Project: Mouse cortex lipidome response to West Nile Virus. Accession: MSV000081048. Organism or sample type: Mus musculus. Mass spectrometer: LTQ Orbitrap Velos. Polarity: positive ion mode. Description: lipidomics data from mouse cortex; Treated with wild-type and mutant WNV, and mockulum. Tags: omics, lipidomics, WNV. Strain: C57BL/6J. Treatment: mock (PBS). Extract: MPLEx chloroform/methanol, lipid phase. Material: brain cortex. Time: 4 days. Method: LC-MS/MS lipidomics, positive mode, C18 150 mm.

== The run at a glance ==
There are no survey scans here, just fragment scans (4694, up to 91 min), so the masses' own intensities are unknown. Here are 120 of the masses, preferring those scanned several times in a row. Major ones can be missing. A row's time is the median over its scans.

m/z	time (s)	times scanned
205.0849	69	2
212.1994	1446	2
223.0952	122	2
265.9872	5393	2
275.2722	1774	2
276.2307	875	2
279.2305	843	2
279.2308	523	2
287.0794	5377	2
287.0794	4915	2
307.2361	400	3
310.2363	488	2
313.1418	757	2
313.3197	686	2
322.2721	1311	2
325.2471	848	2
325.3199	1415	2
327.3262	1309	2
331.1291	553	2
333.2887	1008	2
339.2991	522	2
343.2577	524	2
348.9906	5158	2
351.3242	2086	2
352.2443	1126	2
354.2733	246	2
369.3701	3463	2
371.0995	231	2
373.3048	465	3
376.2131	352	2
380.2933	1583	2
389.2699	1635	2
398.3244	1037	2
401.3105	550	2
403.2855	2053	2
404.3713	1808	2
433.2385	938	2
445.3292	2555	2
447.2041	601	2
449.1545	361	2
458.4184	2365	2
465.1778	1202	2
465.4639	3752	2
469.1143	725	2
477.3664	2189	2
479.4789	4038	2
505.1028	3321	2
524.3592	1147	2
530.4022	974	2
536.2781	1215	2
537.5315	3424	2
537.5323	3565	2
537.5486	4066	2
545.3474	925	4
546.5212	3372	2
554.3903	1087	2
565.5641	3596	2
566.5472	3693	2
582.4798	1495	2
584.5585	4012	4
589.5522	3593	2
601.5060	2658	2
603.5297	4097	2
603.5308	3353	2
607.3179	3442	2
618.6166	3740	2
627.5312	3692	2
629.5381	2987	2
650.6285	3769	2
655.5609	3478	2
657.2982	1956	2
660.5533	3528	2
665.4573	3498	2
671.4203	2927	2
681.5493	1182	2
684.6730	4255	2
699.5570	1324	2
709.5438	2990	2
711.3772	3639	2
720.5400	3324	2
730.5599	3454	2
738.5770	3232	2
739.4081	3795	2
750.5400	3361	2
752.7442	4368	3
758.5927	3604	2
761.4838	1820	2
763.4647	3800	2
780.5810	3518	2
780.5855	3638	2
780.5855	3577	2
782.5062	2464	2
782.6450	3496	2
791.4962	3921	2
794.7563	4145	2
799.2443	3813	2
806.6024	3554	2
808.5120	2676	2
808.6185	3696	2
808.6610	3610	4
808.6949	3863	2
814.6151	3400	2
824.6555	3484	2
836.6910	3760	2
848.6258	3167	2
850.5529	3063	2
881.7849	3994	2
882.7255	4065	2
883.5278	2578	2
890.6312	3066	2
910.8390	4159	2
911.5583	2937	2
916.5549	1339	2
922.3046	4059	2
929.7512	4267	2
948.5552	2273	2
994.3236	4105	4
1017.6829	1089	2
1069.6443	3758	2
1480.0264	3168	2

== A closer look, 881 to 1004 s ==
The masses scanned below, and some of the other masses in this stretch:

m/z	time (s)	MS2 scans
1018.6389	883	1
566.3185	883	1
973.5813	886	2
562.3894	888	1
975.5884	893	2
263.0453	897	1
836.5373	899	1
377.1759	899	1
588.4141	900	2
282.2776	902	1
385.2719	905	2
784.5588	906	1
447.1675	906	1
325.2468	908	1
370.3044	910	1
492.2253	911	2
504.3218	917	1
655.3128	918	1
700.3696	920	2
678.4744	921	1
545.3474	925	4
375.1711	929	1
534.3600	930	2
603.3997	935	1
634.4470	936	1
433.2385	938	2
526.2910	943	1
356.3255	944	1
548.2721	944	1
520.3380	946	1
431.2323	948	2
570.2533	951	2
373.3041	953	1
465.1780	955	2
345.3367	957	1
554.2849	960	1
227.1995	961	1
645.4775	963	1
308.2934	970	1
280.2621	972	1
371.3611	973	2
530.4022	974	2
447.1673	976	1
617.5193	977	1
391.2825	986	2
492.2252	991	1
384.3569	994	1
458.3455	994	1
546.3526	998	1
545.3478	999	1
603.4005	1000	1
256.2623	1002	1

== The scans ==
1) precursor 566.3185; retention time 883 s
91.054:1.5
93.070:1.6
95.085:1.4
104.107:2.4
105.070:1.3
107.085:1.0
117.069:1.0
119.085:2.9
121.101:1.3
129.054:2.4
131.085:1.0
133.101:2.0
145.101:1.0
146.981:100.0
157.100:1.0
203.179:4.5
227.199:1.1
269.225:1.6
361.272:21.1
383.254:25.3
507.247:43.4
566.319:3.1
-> Likely the lipid LPC 20:4 (C28H50NO7P, [M+Na]+).
Peak assignments: m/z 146.981 C2H5NaO4P+; m/z 203.179 C15H23+; m/z 361.272 C23H37O3+; m/z 507.247 C25H41NaO7P+; m/z 566.319 C28H50NNaO7P+ (precursor)

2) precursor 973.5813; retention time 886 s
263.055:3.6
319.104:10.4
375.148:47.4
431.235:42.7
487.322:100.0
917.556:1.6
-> Ion formula probably C58H87O8P2+. A better scan would help confirm this.
Peak assignments: m/z 375.148 C17H29O5P2+

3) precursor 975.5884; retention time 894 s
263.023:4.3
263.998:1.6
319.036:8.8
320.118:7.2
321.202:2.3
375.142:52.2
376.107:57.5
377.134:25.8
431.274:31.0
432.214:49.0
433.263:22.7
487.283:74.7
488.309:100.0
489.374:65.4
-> Ion formula probably C58H87O8P2+. What was isolated is the M+2 isotope of that ion.

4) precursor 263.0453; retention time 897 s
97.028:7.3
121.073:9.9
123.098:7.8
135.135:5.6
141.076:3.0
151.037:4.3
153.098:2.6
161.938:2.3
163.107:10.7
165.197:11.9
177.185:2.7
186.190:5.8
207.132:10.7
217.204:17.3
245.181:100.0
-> Small ions: 97.028 C5H5O2+. Formula: undetermined. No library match.

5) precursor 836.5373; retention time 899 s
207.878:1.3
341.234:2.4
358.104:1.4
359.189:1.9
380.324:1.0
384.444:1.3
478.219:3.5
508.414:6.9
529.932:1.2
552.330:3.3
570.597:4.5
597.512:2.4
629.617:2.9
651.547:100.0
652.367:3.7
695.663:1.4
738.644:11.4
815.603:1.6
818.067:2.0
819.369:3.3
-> Ion formula C46H79NO10P+; adduct and structure open. Class: Glycerophospholipids. A better scan would help confirm this.
Peak assignments: m/z 508.414 C34H54NO2+; m/z 570.597 C40H76N+; m/z 651.547 C40H76O4P+

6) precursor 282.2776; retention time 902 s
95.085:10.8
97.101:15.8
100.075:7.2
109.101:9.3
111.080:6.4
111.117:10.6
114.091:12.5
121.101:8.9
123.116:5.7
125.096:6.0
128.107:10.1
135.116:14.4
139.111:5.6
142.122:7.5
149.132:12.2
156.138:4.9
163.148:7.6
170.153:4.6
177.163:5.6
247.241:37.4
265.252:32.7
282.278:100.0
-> A weak lead: FA 18:1 amide, C18H35NO, [M+H]+.
Peak assignments: m/z 95.085 C7H11+; m/z 97.101 C7H13+; m/z 100.075 C5H10NO+; m/z 109.101 C8H13+; m/z 111.080 C7H11O+; m/z 111.117 C8H15+; m/z 114.091 C6H12NO+; m/z 121.101 C9H13+; m/z 123.116 C9H15+; m/z 125.096 C8H13O+; m/z 128.107 C7H14NO+; m/z 135.116 C10H15+; m/z 139.111 C9H15O+; m/z 142.122 C8H16NO+; m/z 149.132 C11H17+; m/z 156.138 C9H18NO+; m/z 170.153 C10H20NO+; m/z 247.241 C18H31+; m/z 265.252 C18H33O+; m/z 282.278 C18H36NO+ (precursor)

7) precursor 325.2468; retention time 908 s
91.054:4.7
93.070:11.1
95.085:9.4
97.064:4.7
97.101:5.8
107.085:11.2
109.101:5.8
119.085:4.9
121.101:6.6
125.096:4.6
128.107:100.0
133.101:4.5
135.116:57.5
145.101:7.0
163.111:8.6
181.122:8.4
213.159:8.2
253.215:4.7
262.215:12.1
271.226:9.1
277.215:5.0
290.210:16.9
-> Ion formula C18H33N2O3+; adduct and structure open.
Peak assignments: m/z 91.054 C7H7+; m/z 93.070 C7H9+; m/z 95.085 C7H11+; m/z 97.064 C6H9O+; m/z 97.101 C7H13+; m/z 107.085 C8H11+; m/z 109.101 C8H13+; m/z 119.085 C9H11+; m/z 121.101 C9H13+; m/z 125.096 C8H13O+; m/z 128.107 C7H14NO+; m/z 133.101 C10H13+; m/z 135.116 C10H15+; m/z 145.101 C11H13+; m/z 163.111 C11H15O+; m/z 181.122 C11H17O2+; m/z 213.159 C11H21N2O2+; m/z 253.215 C16H29O2+; m/z 262.215 C17H28NO+; m/z 271.226 C16H31O3+; m/z 290.210 C18H28NO2+

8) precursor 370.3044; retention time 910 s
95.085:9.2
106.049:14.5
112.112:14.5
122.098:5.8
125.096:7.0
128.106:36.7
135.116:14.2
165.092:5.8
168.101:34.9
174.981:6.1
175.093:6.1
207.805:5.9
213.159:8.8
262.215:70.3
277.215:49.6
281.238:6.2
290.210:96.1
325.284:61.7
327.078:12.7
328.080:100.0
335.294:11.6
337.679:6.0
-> Losses from the precursor: CH3NO to 325.284. Small ions: 135.116 C10H15+, 125.096 C8H13O+, 112.112 C7H14N+, 106.049 C3H8NO3+, 95.085 C7H11+. Formula: undetermined. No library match.

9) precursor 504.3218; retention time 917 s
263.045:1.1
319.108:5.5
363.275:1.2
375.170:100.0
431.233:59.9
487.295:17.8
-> Ion C29H47NO4P+, likely [M+NH4]+ of C29H43O4P; structure open.
Peak assignments: m/z 319.108 C17H20O4P+; m/z 375.170 C21H28O4P+; m/z 431.233 C25H36O4P+; m/z 487.295 C29H44O4P+
Structure candidates for C29H43O4P [M+NH4]+, most likely first: CC(C)(C)c1cc2c(c(C(C)(C)C)c1)OP(=O)(O)Oc1c(cc(C(C)(C)C)cc1C(C)(C)C)C2, p=37%; other, p=63%

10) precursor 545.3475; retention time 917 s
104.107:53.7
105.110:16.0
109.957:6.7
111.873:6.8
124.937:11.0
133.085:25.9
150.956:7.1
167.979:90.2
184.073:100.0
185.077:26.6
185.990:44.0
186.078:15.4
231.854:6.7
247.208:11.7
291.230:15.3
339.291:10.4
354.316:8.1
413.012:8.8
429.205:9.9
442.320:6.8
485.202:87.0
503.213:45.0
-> Ion formula probably C31H50N2O4P+. This ion alone may not settle the call. Much of the strong signal is not assigned to this ion.

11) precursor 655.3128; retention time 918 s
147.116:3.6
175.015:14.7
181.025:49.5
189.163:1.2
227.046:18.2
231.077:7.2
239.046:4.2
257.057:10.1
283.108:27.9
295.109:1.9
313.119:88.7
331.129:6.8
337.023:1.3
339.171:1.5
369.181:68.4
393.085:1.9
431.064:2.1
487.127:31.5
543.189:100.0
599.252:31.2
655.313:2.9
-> Losses from the precursor: C4H8 to 599.252. Tentative formulas, best first: C40H44N2NaO5+, score 0.14. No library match.

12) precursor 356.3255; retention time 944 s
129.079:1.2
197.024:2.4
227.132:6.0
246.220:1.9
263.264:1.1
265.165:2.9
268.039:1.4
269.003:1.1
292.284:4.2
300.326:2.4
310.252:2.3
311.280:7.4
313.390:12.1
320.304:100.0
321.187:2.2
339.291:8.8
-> Tentative formulas, best first: C20H42N3O2+, score 0.25. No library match.

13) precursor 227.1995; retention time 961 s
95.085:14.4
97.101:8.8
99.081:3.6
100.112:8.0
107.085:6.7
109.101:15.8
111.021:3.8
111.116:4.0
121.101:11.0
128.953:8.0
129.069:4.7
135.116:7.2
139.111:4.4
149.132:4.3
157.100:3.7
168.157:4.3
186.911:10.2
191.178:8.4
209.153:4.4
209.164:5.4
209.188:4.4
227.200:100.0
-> Ion formula C14H27O2+; adduct and structure open.

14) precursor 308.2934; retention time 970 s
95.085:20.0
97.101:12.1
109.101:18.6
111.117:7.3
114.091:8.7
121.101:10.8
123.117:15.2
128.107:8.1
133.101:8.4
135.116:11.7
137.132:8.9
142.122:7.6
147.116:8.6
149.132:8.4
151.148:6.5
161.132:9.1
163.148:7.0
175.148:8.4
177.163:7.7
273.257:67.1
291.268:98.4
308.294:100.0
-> Ion formula C20H38NO+; adduct and structure open.
Peak assignments: m/z 95.085 C7H11+; m/z 97.101 C7H13+; m/z 109.101 C8H13+; m/z 111.117 C8H15+; m/z 114.091 C6H12NO+; m/z 121.101 C9H13+; m/z 123.117 C9H15+; m/z 128.107 C7H14NO+; m/z 133.101 C10H13+; m/z 135.116 C10H15+; m/z 137.132 C10H17+; m/z 142.122 C8H16NO+; m/z 147.116 C11H15+; m/z 149.132 C11H17+; m/z 151.148 C11H19+; m/z 161.132 C12H17+; m/z 163.148 C12H19+; m/z 177.163 C13H21+; m/z 273.257 C20H33+; m/z 291.268 C20H35O+; m/z 308.294 C20H38NO+ (precursor)

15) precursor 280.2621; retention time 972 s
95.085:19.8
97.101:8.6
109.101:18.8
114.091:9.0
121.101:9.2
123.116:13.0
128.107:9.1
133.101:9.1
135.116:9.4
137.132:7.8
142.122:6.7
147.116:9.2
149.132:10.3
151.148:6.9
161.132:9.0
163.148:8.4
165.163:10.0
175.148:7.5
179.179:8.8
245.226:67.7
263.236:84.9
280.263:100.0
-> A weak lead: FA 18:2 amide, C18H33NO, [M+H]+.
Peak assignments: m/z 95.085 C7H11+; m/z 97.101 C7H13+; m/z 109.101 C8H13+; m/z 114.091 C6H12NO+; m/z 121.101 C9H13+; m/z 123.116 C9H15+; m/z 128.107 C7H14NO+; m/z 133.101 C10H13+; m/z 135.116 C10H15+; m/z 137.132 C10H17+; m/z 142.122 C8H16NO+; m/z 147.116 C11H15+; m/z 149.132 C11H17+; m/z 151.148 C11H19+; m/z 163.148 C12H19+; m/z 165.163 C12H21+; m/z 179.179 C13H23+; m/z 245.226 C18H29+; m/z 263.236 C18H31O+; m/z 280.263 C18H34NO+ (precursor)

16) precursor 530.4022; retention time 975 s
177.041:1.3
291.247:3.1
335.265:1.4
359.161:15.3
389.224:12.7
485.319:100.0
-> Ion formula probably C29H56NO7+. A better scan would help confirm this. Much of the strong signal is not assigned to this ion.

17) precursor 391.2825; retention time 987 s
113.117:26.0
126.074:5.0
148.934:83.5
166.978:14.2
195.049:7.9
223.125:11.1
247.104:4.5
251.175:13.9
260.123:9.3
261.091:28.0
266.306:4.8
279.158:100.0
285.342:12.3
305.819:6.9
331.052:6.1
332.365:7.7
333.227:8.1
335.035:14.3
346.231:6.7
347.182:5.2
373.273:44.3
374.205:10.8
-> Ion C24H39O4+, likely [M+H]+ of C24H38O4; structure open. Much of the strong signal is not assigned to this ion.

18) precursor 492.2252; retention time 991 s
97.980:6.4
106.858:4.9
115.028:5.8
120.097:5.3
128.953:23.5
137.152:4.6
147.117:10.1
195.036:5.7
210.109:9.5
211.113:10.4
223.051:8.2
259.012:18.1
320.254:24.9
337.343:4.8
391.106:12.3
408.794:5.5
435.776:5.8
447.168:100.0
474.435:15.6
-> Losses from the precursor: C2H7N to 447.168. Small ions: 147.117 C11H15+. Formula: undetermined. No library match.

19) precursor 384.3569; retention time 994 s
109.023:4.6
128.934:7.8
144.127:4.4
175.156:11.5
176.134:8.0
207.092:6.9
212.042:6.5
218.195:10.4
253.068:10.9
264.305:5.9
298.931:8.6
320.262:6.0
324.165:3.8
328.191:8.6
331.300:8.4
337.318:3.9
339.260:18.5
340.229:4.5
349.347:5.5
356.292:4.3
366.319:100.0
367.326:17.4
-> Ion formula probably C22H46N3O2+. A better scan would help confirm this. Much of the strong signal is not assigned to this ion.

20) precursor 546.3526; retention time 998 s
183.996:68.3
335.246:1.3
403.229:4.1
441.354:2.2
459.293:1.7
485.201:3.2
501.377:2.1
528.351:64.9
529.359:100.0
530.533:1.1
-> Ion formula C28H53NO7P+; adduct and structure open. A better scan would help confirm this. Much of the strong signal is not assigned to this ion.

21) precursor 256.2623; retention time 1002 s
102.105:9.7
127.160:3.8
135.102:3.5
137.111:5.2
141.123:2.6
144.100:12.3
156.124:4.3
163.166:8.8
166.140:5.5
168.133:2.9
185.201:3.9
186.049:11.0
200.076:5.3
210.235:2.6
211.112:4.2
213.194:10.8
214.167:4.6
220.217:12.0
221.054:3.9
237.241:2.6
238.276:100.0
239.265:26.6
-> Ion formula probably C16H34NO+. A better scan would help confirm this. Much of the strong signal is not assigned to this ion.

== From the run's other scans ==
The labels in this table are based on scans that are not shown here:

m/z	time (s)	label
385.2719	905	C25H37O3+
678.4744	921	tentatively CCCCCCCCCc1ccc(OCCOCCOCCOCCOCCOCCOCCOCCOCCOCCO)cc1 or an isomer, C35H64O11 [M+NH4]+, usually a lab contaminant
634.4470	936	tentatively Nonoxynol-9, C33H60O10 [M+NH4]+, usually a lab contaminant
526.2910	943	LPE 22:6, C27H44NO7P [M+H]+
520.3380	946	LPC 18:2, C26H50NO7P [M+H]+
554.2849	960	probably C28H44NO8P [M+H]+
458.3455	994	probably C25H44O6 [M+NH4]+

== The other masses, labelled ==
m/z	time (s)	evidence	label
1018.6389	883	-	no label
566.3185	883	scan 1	likely LPC 20:4, C28H50NO7P [M+Na]+
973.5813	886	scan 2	tentatively C58H87O8P2+
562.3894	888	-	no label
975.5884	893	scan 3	perhaps an isotope peak of C58H87O8P2+
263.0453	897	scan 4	no label
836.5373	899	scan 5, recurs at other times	probably C46H79NO10P+ (perhaps background, or a peak's tail)
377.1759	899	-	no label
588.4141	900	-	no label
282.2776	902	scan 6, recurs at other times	tentatively FA 18:1 amide, C18H35NO [M+H]+, usually a lab contaminant (perhaps background, or a peak's tail)
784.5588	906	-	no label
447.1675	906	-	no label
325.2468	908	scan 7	C18H33N2O3+
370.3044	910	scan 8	no label
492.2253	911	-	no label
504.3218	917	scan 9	probably C29H43O4P [M+NH4]+
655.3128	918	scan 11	no label
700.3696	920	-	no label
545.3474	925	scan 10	tentatively C31H50N2O4P+ (the spectrum may be mixed)
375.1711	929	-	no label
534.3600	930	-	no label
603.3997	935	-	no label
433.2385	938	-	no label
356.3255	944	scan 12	no label
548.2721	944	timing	probably [M+Na]+ of the molecule that gives 526.2910 (LPE 22:6)
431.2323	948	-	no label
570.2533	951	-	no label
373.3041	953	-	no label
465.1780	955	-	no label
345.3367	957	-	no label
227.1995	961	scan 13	probably C14H27O2+
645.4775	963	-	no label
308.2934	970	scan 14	C20H38NO+
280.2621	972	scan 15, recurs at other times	tentatively FA 18:2 amide, C18H33NO [M+H]+ (perhaps background, or a peak's tail)
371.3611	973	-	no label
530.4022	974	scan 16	tentatively C29H56NO7+ (the spectrum may be mixed)
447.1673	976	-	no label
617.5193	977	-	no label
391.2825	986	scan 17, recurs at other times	probably C24H38O4 [M+H]+ (the spectrum may be mixed) (perhaps background, or a peak's tail)
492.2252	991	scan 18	no label
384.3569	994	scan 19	tentatively C22H46N3O2+ (the spectrum may be mixed)
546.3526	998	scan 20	probably C28H53NO7P+ (the spectrum may be mixed)
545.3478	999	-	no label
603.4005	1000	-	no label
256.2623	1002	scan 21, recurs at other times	tentatively C16H34NO+ (the spectrum may be mixed) (perhaps background, or a peak's tail)

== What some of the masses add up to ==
- At 943 s, 2 masses probably come from one molecule, LPE 22:6 (C27H44NO7P): 526.2910 [M+H]+ and 548.2721 [M+Na]+.